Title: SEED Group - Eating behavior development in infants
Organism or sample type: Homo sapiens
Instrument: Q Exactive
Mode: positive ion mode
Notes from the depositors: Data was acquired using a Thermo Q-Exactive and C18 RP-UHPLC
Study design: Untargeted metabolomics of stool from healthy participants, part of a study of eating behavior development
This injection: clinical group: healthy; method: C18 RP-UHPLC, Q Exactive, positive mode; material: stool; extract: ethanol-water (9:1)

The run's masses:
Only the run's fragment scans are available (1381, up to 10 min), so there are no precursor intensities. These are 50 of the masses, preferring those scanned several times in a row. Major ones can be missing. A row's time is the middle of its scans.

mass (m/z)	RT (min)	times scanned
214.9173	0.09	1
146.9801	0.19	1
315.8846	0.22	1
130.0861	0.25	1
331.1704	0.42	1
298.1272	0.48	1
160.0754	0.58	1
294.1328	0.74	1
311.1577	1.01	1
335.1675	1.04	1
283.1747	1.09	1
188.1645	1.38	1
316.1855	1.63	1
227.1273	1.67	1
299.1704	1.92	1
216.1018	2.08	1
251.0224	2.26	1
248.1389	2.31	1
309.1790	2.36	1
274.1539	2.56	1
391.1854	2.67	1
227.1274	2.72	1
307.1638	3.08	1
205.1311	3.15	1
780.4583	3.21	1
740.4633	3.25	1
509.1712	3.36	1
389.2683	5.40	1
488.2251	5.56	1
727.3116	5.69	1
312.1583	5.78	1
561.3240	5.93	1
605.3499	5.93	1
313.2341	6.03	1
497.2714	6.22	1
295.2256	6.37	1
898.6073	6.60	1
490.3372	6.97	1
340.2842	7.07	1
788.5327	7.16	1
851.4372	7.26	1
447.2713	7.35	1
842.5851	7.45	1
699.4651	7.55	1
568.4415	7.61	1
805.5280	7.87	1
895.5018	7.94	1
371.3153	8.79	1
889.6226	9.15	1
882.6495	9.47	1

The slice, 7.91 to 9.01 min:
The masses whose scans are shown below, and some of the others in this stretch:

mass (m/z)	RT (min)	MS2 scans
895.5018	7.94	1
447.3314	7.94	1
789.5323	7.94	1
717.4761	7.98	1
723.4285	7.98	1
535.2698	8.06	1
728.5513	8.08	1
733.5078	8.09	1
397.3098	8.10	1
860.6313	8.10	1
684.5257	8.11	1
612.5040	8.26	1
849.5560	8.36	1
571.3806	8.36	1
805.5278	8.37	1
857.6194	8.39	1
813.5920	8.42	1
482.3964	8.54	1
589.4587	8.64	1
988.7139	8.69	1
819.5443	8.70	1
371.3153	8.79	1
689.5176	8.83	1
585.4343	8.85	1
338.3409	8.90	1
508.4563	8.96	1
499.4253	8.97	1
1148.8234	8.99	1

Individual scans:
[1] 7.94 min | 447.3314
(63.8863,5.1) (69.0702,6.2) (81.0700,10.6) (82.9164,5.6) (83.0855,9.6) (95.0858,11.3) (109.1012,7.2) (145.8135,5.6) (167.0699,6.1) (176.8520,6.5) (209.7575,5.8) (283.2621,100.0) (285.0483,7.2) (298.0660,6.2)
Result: Ion formula probably C24H47O7+. This ion alone may not settle the call.
Fragment ions: 283.2621 = C18H35O2+ | 167.0699 = C9H11O3+ | 109.1012 = C8H13+ | 95.0858 = C7H11+ | 83.0855 = C6H11+ | 81.0700 = C6H9+ | 69.0702 = C5H9+

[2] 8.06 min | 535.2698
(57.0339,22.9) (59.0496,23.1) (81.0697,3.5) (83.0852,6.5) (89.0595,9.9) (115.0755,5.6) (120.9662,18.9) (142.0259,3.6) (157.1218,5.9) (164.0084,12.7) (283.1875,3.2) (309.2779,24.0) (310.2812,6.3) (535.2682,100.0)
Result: Small ions: 115.0755 C6H11O2+, 89.0595 C4H9O2+, 83.0852 C6H11+, 81.0697 C6H9+, 59.0496 C3H7O+, 57.0339 C3H5O+. Often a marker: 89.0595 (polyethylene glycol unit); isomers are possible. No confident formula. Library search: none.

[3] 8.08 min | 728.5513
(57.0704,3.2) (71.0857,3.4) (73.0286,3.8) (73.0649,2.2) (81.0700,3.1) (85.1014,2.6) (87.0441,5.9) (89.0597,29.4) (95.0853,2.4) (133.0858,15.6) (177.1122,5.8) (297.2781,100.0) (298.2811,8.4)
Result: C37H78NO12+; most likely C37H74O12 as [M+NH4]+. No structure assigned.
Candidates for C37H74O12 [M+NH4]+, with the chance of each: CCCCCCCCCCCCCCCCC(=O)OCCOCCOCCOCCOCCOCCOCCOCCOCCOCCO (in silico): 19% | not listed: 81%
Fragment ions: 297.2781 = C19H37O2+ | 177.1122 = C8H17O4+ | 89.0597 = C4H9O2+ | 87.0441 = C4H7O2+

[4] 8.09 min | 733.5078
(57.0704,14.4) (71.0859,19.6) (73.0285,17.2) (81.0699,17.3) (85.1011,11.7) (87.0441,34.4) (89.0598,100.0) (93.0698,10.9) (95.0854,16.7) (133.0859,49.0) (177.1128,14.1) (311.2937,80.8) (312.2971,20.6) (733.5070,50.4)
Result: Appears at about the same time as scan 3, and together they fit one molecule, C37H74O12, as [M+NH4]+ there and [M+Na]+ here. That would make the ion C37H74NaO12+.
Fragment ions: 733.5070 = precursor | 311.2937 = C20H39O2+ | 177.1128 = C8H17O4+ | 95.0854 = C7H11+ | 93.0698 = C7H9+ | 89.0598 = C4H9O2+ | 87.0441 = C4H7O2+ | 85.1011 = C6H13+ | 81.0699 = C6H9+ | 73.0285 = C3H5O2+ | 71.0859 = C5H11+ | 57.0704 = C4H9+

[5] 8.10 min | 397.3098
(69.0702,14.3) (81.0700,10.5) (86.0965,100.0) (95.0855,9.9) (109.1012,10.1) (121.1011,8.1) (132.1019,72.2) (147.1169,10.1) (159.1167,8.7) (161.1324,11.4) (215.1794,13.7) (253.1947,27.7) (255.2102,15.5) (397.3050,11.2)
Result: Small ions: 161.1324 C12H17+, 159.1167 C12H15+, 147.1169 C11H15+, 132.1019 C6H14NO2+, 121.1011 C9H13+, 109.1012 C8H13+, 95.0855 C7H11+, 86.0965 C5H12N+, 81.0700 C6H9+, 69.0702 C5H9+. Often a marker: 86.0965 (leucine or isoleucine immonium); isomers are possible. No confident formula. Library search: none.

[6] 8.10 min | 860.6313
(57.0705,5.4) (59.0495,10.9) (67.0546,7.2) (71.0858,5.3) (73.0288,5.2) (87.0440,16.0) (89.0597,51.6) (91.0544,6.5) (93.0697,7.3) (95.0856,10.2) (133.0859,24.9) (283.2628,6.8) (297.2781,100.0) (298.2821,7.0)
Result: C43H90NO15+; most likely C43H86O15 as [M+NH4]+. No structure assigned. A better scan would help confirm this.
Candidates for C43H86O15 [M+NH4]+, with the chance of each: CCCCCCCCCCCCCCCCC(=O)OCCOCCOCCOCCOCCOCCOCCOCCOCCOCCOCCOCCOCCO (in silico): 13% | not listed: 87%
Fragment ions: 297.2781 = C19H37O2+ | 283.2628 = C18H35O2+ | 95.0856 = C7H11+ | 93.0697 = C7H9+ | 91.0544 = C7H7+ | 89.0597 = C4H9O2+ | 87.0440 = C4H7O2+ | 73.0288 = C3H5O2+ | 71.0858 = C5H11+ | 67.0546 = C5H7+ | 59.0495 = C3H7O+ | 57.0705 = C4H9+

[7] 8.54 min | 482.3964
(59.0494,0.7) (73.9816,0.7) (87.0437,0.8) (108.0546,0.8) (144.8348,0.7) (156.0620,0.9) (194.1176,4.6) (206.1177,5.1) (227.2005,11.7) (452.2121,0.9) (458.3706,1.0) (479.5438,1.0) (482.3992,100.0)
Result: Small ions: 87.0437 C4H7O2+, 59.0494 C3H7O+. Formula candidates: C32H52NO2+ 0.30. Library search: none.

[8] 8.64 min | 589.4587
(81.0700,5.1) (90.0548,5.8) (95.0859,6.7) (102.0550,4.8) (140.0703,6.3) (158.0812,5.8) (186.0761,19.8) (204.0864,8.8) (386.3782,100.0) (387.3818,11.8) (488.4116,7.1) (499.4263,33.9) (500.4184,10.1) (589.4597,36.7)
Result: Ion formula probably C35H61N2O5+.
Fragment ions: 589.4597 = precursor | 499.4263 = C32H55N2O2+ | 386.3782 = C27H48N+ | 204.0864 = C8H14NO5+ | 186.0761 = C8H12NO4+ | 158.0812 = C7H12NO3+ | 140.0703 = C7H10NO2+ | 102.0550 = C4H8NO2+ | 95.0859 = C7H11+ | 90.0548 = C3H8NO2+ | 81.0700 = C6H9+

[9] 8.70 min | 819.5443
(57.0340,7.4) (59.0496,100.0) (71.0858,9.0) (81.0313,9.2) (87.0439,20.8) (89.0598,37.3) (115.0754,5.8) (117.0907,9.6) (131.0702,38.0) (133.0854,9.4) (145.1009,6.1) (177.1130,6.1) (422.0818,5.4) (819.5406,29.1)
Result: Small ions: 145.1009 C11H13+, 131.0702 C6H11O3+, 117.0907 C6H13O2+, 115.0754 C6H11O2+, 89.0598 C4H9O2+, 87.0439 C4H7O2+, 71.0858 C5H11+, 59.0496 C3H7O+, 57.0340 C3H5O+. Often a marker: 89.0598 (polyethylene glycol unit); isomers are possible. No confident formula. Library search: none.

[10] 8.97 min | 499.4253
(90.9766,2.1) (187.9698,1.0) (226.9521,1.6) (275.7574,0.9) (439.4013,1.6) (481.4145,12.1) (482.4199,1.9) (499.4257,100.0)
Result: Ion formula probably C32H55N2O2+. Likely class: Piperidines.
Fragment ions: 499.4257 = precursor | 481.4145 = C32H53N2O+

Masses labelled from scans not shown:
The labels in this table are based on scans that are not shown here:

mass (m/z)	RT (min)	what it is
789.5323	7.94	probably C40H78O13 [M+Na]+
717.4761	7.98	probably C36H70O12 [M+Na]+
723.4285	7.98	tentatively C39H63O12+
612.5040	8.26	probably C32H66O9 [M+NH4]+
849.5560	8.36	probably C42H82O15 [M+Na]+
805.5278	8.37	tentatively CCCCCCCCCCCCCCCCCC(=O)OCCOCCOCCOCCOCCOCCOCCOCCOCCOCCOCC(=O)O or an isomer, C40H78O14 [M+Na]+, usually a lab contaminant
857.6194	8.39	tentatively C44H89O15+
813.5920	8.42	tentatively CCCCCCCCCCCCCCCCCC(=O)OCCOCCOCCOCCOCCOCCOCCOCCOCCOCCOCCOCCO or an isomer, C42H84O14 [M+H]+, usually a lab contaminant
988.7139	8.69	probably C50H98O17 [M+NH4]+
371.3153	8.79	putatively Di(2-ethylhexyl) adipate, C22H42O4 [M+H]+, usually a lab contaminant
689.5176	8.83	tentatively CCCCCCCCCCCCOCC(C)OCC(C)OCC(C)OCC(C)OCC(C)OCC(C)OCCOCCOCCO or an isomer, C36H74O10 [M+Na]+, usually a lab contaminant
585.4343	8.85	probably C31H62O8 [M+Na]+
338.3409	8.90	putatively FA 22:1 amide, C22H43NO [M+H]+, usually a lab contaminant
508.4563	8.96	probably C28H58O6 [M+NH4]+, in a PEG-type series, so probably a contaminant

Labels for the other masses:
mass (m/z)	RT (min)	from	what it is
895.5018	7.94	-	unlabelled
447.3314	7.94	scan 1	tentatively C24H47O7+
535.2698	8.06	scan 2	unlabelled
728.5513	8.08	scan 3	probably C37H74O12 [M+NH4]+
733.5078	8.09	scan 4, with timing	probably [M+Na]+ of the molecule that gives 728.5513 (C37H74O12)
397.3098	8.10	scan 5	unlabelled
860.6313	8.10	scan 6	probably C43H86O15 [M+NH4]+
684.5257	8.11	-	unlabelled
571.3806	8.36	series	likely a PEG-type polymer or detergent, in a series 44.026 Da apart in neutral mass
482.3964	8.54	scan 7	unlabelled
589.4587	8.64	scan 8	tentatively C35H61N2O5+
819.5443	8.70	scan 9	unlabelled
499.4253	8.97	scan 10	tentatively C32H55N2O2+
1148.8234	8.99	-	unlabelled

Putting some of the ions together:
- At 8.08 min, 2 masses probably come from one molecule, C37H74O12: 728.5513 [M+NH4]+ and 733.5078 [M+Na]+.